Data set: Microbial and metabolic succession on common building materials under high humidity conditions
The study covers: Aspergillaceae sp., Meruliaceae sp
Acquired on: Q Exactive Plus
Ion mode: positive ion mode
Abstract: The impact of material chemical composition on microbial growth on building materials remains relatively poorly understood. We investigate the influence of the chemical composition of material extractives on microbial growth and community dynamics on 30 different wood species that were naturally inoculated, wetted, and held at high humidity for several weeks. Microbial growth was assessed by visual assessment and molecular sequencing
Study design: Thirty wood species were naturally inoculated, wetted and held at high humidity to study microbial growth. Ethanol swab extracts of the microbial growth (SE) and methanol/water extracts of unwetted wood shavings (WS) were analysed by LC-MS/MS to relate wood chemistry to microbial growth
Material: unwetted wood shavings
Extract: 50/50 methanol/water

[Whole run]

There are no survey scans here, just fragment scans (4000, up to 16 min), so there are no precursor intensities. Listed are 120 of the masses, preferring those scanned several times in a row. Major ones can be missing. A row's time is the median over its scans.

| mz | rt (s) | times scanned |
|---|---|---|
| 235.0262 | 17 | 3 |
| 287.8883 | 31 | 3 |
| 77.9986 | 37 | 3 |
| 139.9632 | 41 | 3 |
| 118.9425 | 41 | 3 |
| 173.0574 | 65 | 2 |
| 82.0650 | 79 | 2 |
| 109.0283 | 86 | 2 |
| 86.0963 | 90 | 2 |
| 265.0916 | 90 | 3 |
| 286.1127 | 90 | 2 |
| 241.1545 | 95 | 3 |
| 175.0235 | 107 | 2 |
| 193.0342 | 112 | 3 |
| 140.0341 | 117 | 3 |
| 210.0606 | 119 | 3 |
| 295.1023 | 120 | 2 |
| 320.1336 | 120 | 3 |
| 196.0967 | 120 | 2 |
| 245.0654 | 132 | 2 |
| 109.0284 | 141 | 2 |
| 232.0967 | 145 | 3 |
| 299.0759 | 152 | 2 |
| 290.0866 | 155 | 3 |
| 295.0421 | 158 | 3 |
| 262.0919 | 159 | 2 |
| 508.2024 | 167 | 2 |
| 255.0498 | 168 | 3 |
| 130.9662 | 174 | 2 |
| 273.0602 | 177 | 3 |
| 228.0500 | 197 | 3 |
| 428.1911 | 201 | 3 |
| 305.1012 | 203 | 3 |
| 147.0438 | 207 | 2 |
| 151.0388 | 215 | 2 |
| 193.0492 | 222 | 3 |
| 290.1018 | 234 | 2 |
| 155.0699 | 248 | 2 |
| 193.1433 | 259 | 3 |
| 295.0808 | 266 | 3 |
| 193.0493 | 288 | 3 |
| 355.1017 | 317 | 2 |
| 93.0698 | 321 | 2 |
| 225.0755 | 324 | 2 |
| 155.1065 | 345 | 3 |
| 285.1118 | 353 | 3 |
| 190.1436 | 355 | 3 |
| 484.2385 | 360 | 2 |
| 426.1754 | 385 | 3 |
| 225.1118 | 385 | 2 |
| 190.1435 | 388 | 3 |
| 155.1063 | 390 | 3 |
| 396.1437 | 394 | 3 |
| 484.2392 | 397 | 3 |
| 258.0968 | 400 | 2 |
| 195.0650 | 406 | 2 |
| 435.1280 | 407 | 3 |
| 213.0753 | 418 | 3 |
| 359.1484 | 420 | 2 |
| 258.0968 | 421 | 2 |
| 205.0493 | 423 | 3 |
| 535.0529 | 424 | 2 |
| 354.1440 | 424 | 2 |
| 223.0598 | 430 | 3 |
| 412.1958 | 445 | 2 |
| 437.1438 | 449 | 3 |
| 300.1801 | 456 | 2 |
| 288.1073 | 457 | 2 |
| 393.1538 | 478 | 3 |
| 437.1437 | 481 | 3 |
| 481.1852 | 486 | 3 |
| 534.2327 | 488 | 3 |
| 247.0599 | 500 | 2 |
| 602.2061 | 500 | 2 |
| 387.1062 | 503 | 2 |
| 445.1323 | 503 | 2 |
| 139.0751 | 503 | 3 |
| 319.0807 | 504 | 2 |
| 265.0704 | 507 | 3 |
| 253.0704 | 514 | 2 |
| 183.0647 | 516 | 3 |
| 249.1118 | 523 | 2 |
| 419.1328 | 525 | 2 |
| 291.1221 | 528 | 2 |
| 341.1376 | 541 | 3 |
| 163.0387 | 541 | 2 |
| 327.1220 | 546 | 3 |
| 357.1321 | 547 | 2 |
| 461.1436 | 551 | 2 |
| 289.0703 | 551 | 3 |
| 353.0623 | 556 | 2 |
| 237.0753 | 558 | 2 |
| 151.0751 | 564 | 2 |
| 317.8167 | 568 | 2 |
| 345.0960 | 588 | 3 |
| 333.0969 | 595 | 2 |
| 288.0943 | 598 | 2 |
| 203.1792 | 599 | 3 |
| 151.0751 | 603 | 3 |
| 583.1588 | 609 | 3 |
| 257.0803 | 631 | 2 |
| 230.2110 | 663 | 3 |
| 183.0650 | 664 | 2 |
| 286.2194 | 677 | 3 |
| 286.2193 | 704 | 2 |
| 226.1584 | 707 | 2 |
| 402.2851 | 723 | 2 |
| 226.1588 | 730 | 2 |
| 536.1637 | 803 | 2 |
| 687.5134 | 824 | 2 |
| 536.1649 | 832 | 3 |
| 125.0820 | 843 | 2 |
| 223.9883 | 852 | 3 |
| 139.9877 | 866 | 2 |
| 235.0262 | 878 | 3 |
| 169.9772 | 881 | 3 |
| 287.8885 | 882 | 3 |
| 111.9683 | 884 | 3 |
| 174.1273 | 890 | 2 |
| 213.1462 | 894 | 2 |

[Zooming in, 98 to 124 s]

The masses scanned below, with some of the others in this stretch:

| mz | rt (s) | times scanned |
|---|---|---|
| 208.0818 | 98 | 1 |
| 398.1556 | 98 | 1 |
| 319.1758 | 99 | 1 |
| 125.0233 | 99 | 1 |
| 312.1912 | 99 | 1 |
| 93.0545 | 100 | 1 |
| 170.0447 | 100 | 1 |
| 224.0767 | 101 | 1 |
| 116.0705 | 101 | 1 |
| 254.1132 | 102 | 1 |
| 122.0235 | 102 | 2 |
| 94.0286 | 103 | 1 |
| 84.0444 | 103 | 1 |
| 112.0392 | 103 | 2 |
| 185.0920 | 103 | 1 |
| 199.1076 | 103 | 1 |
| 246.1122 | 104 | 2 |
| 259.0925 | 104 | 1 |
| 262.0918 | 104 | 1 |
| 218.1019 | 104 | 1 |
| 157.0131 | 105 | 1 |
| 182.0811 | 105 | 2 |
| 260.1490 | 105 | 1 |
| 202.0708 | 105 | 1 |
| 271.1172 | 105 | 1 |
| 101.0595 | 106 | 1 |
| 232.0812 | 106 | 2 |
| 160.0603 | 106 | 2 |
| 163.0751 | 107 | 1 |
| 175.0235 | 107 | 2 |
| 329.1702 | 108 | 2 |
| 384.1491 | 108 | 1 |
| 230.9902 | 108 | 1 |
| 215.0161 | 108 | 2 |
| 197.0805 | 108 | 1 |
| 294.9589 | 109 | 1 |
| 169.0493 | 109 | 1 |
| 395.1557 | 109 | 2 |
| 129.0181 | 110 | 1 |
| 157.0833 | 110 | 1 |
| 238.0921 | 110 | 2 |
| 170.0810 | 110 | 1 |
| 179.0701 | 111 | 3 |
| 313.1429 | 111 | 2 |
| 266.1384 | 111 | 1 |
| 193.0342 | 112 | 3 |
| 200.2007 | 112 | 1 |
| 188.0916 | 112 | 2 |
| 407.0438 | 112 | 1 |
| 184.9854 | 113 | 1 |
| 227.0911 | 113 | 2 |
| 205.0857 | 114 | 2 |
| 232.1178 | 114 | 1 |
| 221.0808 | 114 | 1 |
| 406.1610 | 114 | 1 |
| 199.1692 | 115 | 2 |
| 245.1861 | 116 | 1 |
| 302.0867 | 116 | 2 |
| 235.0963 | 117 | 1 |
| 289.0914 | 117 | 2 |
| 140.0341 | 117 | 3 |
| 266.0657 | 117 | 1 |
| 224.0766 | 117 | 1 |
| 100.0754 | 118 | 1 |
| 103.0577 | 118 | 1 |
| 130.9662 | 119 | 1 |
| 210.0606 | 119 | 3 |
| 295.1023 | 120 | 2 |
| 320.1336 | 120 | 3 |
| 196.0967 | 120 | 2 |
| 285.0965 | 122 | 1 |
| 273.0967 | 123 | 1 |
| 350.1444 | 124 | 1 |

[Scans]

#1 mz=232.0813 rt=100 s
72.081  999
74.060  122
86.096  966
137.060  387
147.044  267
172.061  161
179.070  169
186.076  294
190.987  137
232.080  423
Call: C9H14NO6+; most likely C9H13NO6 as [M+H]+. No structure assigned. (p = 0.84). Class: Carboxylic acids and derivatives.
Assigned peaks:
  72.081 = C4H10N+
  74.060 = C3H8NO+
  86.096 = C5H12N+
  137.060 = C8H9O2+ (CH5NO4 lost)
  172.061 = C7H10NO4+ (C2H4O2 lost)
  186.076 = C8H12NO4+ (CH2O2 lost)
  232.080 = precursor

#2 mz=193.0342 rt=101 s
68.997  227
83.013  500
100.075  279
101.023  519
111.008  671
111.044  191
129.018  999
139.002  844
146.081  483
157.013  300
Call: C6H9O7+; most likely C6H8O7 as [M+H]+. No structure assigned. A better scan would help confirm this. (p = 0.92).
Possible structures for C6H8O7 [M+H]+ (probability):
  Citric acid, O=C(O)CC(O)(CC(=O)O)C(=O)O (44%)
  2-(dioxiran-3-ylmethyl)-2-hydroxybutanedioic acid, O=C(O)CC(O)(CC1OO1)C(=O)O (5%)
  2-[(3R)-3,5,5-trihydroxy-2-oxooxolan-3-yl]acetic acid, O=C(O)CC1(O)CC(O)(O)OC1=O (3%)
  other (48%)
Assigned peaks:
  68.997 = C3HO2+
  83.013 = C4H3O2+
  101.023 = C4H5O3+ (C2H4O4 lost)
  111.008 = C5H3O3+
  129.018 = C5H5O4+ (CH2O2 + H2O lost)
  157.013 = C6H5O5+ (2 H2O lost)

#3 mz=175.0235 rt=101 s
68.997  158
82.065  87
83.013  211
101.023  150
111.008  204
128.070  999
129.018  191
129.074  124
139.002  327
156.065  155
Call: Elutes with scan 2, and together they fit one molecule, C6H8O7, as [M+H]+ there and [M+H-H2O]+ here. That would make the ion C6H7O6+.

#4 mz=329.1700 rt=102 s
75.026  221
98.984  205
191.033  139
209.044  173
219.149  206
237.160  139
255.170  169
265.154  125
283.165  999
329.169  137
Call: Losses from the precursor: CH2O2 to 283.165, CH2O2 + H2O to 265.154, C2H2O3 to 255.170. Formula candidates: C15H25N2O6+ 0.66. The first would be C15H24N2O6 as [M+H]+. If C15H25N2O6+: assigned product ions: 283.165 C14H23N2O4+, 265.154 C14H21N2O3+, 255.170 C13H23N2O3+, 237.160 C13H21N2O2+, 219.149 C13H19N2O+. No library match.

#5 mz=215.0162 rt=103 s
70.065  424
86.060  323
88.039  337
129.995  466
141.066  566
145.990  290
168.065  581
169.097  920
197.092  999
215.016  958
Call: Comes out with scan 2, and the two masses fit one molecule, C6H8O7, as [M+H]+ there and [M+Na]+ here. Without that clue: No formula scored well. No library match.

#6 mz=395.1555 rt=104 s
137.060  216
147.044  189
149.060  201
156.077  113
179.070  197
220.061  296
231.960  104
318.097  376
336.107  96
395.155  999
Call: By mass alone: 137.060 C8H9O2+. Formula candidates: C17H23N4O7+ 0.33. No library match.

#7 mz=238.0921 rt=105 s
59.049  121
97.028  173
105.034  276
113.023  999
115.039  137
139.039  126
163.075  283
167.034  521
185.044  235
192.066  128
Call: C8H16NO7+; most likely C8H12O7 as [M+NH4]+. No structure assigned. (p = 0.93).
Assigned peaks:
  59.049 = C3H7O+
  97.028 = C5H5O2+
  105.034 = C7H5O+
  113.023 = C5H5O3+
  115.039 = C5H7O3+
  139.039 = C7H7O3+
  167.034 = C8H7O4+
  185.044 = C8H9O5+ (2 H2O + NH3 lost)

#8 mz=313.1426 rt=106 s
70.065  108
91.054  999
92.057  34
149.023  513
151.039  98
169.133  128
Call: By mass alone: 91.054 C7H7+, 70.065 C4H8N+. Often a marker: 91.054 (benzyl or tropylium); isomers are possible. No formula scored well. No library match.

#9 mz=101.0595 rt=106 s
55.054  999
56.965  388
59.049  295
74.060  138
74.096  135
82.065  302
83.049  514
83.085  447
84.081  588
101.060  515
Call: Losses from the precursor: H2O to 83.049, C2H2O to 59.049, CH2O2 to 55.054. By mass alone: 83.049 C5H7O+, 59.049 C3H7O+, 55.054 C4H7+. No formula scored well. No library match.

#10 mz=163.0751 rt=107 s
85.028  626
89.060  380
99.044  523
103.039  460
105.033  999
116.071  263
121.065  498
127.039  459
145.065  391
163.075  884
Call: Ion formula C10H11O2+; adduct and structure open. (p = 1.00).
Assigned peaks:
  85.028 = C4H5O2+ (C6H6 lost)
  99.044 = C5H7O2+ (C5H4 lost)
  105.033 = C7H5O+ (C3H6O lost)
  121.065 = C8H9O+ (C2H2O lost)
  145.065 = C10H9O+ (H2O lost)
  163.075 = precursor

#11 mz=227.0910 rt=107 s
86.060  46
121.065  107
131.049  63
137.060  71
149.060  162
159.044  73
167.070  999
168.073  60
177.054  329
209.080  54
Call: C11H15O5+; most likely C11H14O5 as [M+H]+. No structure assigned. (p = 0.98).
Assigned peaks:
  121.065 = C8H9O+
  131.049 = C9H7O+
  137.060 = C8H9O2+ (C3H6O3 lost)
  149.060 = C9H9O2+ (C2H6O3 lost)
  159.044 = C10H7O2+
  167.070 = C9H11O3+ (C2H4O2 lost)
  177.054 = C10H9O3+
  209.080 = C11H13O4+ (H2O lost)

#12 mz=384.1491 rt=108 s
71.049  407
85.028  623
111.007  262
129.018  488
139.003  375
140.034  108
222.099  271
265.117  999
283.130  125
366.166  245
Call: C14H26NO11+; most likely C14H22O11 as [M+NH4]+. No structure assigned. A better scan would help confirm this. (p = 0.82).
Assigned peaks:
  71.049 = C4H7O+
  85.028 = C4H5O2+
  111.007 = C5H3O3+
  129.018 = C5H5O4+

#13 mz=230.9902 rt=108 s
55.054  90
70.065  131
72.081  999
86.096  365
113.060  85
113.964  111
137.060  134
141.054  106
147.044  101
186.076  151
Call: Comes out with scan 2, and the two masses fit one molecule, C6H8O7, as [M+H]+ there and [M+K]+ here. From this scan alone: Likely inorganic or metal-containing ion. A better scan would help confirm this. (p = 0.78)

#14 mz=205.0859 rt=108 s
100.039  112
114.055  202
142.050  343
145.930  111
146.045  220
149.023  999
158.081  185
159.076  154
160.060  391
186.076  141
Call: Ion formula C12H13O3+; adduct and structure open. Much of the strong signal is not assigned to this ion.

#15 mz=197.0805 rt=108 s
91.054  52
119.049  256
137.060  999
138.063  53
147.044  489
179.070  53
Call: Tentatively 4Hydroxy3MEthoxyPhenylPropionic acid, COc1cc(CCC(=O)O)ccc1O or a related isomer (C10H12O4, [M+H]+). (p = 0.65).
Possible structures for C10H12O4 [M+H]+ (probability):
  4Hydroxy3MEthoxyPhenylPropionic acid, COc1cc(CCC(=O)O)ccc1O (16%)
  COc1cc(CC(=O)CO)ccc1O (9%)
  1-(4-hydroxy-3-methoxyphenyl)-2-methoxyethanone, COCC(=O)c1ccc(O)c(OC)c1 (8%)
  other (67%)
Assigned peaks:
  91.054 = C7H7+
  119.049 = C8H7O+ (C2H6O3 lost)
  137.060 = C8H9O2+ (C2H4O2 lost)
  147.044 = C9H7O2+
  179.070 = C10H11O3+ (H2O lost)

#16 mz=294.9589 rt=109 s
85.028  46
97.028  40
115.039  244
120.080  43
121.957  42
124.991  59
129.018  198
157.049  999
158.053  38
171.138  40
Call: Formula candidates: C10H9Cl2O4S+ 0.12. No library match.

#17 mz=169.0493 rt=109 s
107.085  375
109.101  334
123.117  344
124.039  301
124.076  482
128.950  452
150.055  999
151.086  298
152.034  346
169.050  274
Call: Ion formula probably C8H9O4+. Much of the strong signal is not assigned to this ion.

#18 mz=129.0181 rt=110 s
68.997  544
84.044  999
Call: Ion formula probably C5H5O4+. Much of the strong signal is not assigned to this ion.

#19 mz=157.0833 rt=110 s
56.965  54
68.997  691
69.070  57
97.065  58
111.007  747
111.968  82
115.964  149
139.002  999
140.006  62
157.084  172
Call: Ion formula probably C6H14NaO3+. A better scan would help confirm this. Much of the strong signal is not assigned to this ion.

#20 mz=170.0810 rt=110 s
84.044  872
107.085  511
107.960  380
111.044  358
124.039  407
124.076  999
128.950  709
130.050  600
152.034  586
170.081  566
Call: C8H12NO3+; most likely C8H11NO3 as [M+H]+. No structure assigned. (p = 0.80).
Assigned peaks:
  84.044 = C4H6NO+ (C4H6O2 lost)
  111.044 = C6H7O2+ (C2H5NO lost)
  124.039 = C6H6NO2+ (C2H6O lost)
  124.076 = C7H10NO+ (CH2O2 lost)
  130.050 = C5H8NO3+ (C3H4 lost)
  170.081 = precursor

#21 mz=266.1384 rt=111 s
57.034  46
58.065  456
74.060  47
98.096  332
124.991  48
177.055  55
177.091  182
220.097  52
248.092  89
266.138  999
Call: Ion formula probably C14H20NO4+. A better scan would help confirm this. (p = 0.72).
Assigned peaks:
  57.034 = C3H5O+
  58.065 = C3H8N+
  74.060 = C3H8NO+
  98.096 = C6H12N+
  177.055 = C10H9O3+ (C4H11NO lost)
  177.091 = C11H13O2+ (C3H7NO2 lost)
  220.097 = C12H14NO3+ (C2H6O lost)
  266.138 = precursor

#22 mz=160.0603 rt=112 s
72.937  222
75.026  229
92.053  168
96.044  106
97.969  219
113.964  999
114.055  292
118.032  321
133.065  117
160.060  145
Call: C6H10NO4+; most likely C6H9NO4 as [M+H]+. No structure assigned. Much of the strong signal is not assigned to this ion.

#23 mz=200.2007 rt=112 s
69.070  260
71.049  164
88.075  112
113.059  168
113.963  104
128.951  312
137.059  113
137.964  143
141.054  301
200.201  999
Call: C12H26NO+; most likely C12H25NO as [M+H]+. No structure assigned.

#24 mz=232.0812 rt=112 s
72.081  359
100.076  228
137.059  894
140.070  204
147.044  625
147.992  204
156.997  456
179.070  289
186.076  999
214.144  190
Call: Ion formula C9H14NO6+; adduct and structure open. (p = 0.96). Class: Carboxylic acids and derivatives.
Assigned peaks:
  72.081 = C4H10N+
  100.076 = C5H10NO+
  137.059 = C8H9O2+ (CH5NO4 lost)
  140.070 = C7H10NO2+ (C2H4O4 lost)
  186.076 = C8H12NO4+ (CH2O2 lost)

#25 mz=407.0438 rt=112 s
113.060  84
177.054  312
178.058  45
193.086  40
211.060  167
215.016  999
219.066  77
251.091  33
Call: Comes out with scan 2, and the two masses fit one molecule, C6H8O7, as [M+H]+ there and [2M+Na]+ here. That would make the ion C12H16NaO14+.
Assigned peaks:
  113.060 = C6H9O2+
  177.054 = C10H9O3+
  211.060 = C10H11O5+
  215.016 = C6H8NaO7+

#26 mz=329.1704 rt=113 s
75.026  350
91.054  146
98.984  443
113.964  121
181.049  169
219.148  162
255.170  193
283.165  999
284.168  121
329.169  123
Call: Losses from the precursor: CH2O2 to 283.165, C2H2O3 to 255.170. By mass alone: 91.054 C7H7+. No formula scored well. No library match.

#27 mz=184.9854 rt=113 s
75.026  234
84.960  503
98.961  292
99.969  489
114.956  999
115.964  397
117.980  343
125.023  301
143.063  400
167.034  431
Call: Likely inorganic or metal-containing ion. (p = 0.80)

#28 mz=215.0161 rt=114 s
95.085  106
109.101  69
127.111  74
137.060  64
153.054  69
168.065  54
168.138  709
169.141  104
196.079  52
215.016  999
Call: This mass peaks at the same time as that of scan 2, and the two masses fit one molecule, C6H8O7, as [M+H]+ there and [M+Na]+ here. So this ion is probably C6H8NaO7+.

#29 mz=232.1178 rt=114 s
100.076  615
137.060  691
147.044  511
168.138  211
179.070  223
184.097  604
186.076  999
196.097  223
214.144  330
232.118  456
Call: C10H18NO5+; most likely C10H17NO5 as [M+H]+. No structure assigned. (p = 0.84).
Assigned peaks:
  100.076 = C5H10NO+
  137.060 = C8H9O2+
  147.044 = C9H7O2+
  179.070 = C10H11O3+ (2 H2O + NH3 lost)
  184.097 = C9H14NO3+ (CH4O2 lost)
  186.076 = C8H12NO4+ (C2H6O lost)
  196.097 = C10H14NO3+ (2 H2O lost)
  232.118 = precursor

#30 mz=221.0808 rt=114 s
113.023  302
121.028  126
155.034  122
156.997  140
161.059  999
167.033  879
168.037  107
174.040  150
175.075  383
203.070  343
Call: Ion formula C12H13O4+; adduct and structure open. (p = 0.99).
Assigned peaks:
  113.023 = C5H5O3+
  121.028 = C7H5O2+
  155.034 = C7H7O4+ (C5H6 lost)
  161.059 = C10H9O2+ (C2H4O2 lost)
  167.033 = C8H7O4+ (C4H6 lost)
  175.075 = C11H11O2+ (CH2O2 lost)
  203.070 = C12H11O3+ (H2O lost)

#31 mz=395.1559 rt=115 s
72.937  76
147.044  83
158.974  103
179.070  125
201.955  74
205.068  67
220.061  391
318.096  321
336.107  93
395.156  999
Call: Formula candidates: C17H23N4O7+ 0.18. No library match.

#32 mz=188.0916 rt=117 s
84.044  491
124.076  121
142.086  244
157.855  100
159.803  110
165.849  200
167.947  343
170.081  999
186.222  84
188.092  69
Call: C8H14NO4+; most likely C8H13NO4 as [M+H]+. No structure assigned. (p = 0.98).
Assigned peaks:
  84.044 = C4H6NO+
  124.076 = C7H10NO+ (CH2O2 + H2O lost)
  142.086 = C7H12NO2+ (CH2O2 lost)
  170.081 = C8H12NO3+ (H2O lost)
  188.092 = precursor

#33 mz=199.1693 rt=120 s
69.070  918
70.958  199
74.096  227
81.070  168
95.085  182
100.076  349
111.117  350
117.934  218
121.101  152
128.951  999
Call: Ion formula C12H23O2+; adduct and structure open. Much of the strong signal is not assigned to this ion.

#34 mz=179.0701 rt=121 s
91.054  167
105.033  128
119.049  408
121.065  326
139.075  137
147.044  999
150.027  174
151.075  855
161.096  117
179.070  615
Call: Ion formula C10H11O3+; adduct and structure open. (p = 1.00).
Assigned peaks:
  91.054 = C7H7+ (C3H4O3 lost)
  105.033 = C7H5O+ (C3H6O2 lost)
  119.049 = C8H7O+ (C2H4O2 lost)
  121.065 = C8H9O+ (C2H2O2 lost)
  147.044 = C9H7O2+ (CH4O lost)
  151.075 = C9H11O2+ (CO lost)
  179.070 = precursor

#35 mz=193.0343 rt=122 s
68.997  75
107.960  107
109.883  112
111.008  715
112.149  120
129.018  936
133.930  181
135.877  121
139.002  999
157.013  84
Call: Citric acid, C6H8O7, [M+H]+, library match (level 2). SMILES O=C(O)CC(O)(CC(=O)O)C(=O)O. Class: Organic acids and derivatives / Carboxylic acids and derivatives.
Assigned peaks:
  68.997 = C3HO2+
  111.008 = C5H3O3+
  129.018 = C5H5O4+ (CH2O2 + H2O lost)
  157.013 = C6H5O5+ (2 H2O lost)

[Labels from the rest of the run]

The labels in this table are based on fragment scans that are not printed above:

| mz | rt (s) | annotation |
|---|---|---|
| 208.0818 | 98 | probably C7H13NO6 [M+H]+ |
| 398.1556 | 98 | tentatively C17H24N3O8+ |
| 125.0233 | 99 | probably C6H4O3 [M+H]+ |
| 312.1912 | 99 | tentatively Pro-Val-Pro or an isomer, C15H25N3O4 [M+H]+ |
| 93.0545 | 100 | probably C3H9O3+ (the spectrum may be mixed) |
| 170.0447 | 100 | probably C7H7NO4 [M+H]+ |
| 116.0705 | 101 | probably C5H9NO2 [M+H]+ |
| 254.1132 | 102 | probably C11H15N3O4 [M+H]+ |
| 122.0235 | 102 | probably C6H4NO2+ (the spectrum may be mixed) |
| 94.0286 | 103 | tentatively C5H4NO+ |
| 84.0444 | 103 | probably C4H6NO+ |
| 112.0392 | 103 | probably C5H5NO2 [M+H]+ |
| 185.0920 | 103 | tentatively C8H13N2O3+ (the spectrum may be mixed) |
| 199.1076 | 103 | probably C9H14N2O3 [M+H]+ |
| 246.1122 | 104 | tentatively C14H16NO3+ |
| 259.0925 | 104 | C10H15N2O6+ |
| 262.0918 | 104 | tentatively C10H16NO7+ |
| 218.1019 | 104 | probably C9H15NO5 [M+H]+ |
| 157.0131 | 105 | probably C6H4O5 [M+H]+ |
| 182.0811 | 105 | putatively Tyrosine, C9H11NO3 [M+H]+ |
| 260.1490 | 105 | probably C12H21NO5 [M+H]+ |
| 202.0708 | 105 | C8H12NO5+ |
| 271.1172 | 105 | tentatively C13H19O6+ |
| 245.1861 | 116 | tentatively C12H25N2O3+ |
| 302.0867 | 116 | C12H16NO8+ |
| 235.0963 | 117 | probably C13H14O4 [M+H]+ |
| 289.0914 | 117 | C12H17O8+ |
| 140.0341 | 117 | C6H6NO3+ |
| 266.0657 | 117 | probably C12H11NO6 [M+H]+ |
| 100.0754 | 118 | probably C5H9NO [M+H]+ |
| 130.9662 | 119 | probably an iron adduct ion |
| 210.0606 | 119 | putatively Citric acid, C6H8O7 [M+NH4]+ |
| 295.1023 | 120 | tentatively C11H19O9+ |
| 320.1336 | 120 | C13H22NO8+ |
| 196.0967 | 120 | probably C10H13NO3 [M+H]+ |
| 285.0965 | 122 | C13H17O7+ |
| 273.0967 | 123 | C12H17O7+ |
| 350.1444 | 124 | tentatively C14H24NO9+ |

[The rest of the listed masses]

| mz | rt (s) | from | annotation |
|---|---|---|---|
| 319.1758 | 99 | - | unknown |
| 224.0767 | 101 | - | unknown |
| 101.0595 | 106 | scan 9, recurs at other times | unknown (perhaps background, or a peak's tail) |
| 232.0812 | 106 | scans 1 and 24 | probably C9H13NO6 [M+H]+ |
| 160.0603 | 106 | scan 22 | probably C6H9NO4 [M+H]+ (the spectrum may be mixed) |
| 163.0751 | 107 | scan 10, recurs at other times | C10H11O2+ (perhaps background, or a peak's tail) |
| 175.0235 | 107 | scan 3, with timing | probably [M+H-H2O]+ of the molecule that gives 193.0342 (putatively Citric acid) |
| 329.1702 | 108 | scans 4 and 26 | unknown |
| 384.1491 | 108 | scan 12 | probably C14H22O11 [M+NH4]+ |
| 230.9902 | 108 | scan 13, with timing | probably [M+K]+ of the molecule that gives 193.0342 (putatively Citric acid) |
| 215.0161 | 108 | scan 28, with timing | probably [M+Na]+ of the molecule that gives 193.0342 (putatively Citric acid) |
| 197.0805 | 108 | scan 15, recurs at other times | tentatively 4Hydroxy3MEthoxyPhenylPropionic acid or an isomer, C10H12O4 [M+H]+ (perhaps background, or a peak's tail) |
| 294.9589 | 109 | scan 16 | unknown |
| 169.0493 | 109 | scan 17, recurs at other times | tentatively C8H9O4+ (the spectrum may be mixed) (perhaps background, or a peak's tail) |
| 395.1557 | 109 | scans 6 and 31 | unknown |
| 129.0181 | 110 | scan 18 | tentatively C5H5O4+ (the spectrum may be mixed) |
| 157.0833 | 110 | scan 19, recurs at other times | tentatively C6H14NaO3+ (the spectrum may be mixed) (perhaps background, or a peak's tail) |
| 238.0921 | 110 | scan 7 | probably C8H12O7 [M+NH4]+ |
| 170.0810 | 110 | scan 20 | probably C8H11NO3 [M+H]+ |
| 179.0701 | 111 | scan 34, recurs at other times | C10H11O3+ (perhaps background, or a peak's tail) |
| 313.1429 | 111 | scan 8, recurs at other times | unknown (perhaps background, or a peak's tail) |
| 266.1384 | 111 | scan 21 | tentatively C14H20NO4+ |
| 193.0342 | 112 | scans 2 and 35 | putatively Citric acid, C6H8O7 [M+H]+ |
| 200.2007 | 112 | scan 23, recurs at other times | probably C12H25NO [M+H]+ (perhaps background, or a peak's tail) |
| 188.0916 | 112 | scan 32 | probably C8H13NO4 [M+H]+ |
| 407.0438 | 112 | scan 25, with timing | probably [2M+Na]+ of the molecule that gives 193.0342 (putatively Citric acid) |
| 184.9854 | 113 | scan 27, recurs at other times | probably an inorganic or metal-containing ion (perhaps background, or a peak's tail) |
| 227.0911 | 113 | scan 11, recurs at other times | probably C11H14O5 [M+H]+ (perhaps background, or a peak's tail) |
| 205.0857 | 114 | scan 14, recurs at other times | probably C12H13O3+ (the spectrum may be mixed) (perhaps background, or a peak's tail) |
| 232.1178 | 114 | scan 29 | probably C10H17NO5 [M+H]+ |
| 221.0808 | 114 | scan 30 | C12H13O4+ |
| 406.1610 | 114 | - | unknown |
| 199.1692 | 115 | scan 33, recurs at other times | probably C12H23O2+ (the spectrum may be mixed) (perhaps background, or a peak's tail) |
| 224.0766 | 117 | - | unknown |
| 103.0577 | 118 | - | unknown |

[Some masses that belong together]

- At 112 s, 5 masses probably come from one molecule, putatively Citric acid (C6H8O7): 193.0342 [M+H]+, 215.0161 [M+Na]+, 230.9902 [M+K]+, 175.0235 [M+H-H2O]+ and 407.0438 [2M+Na]+.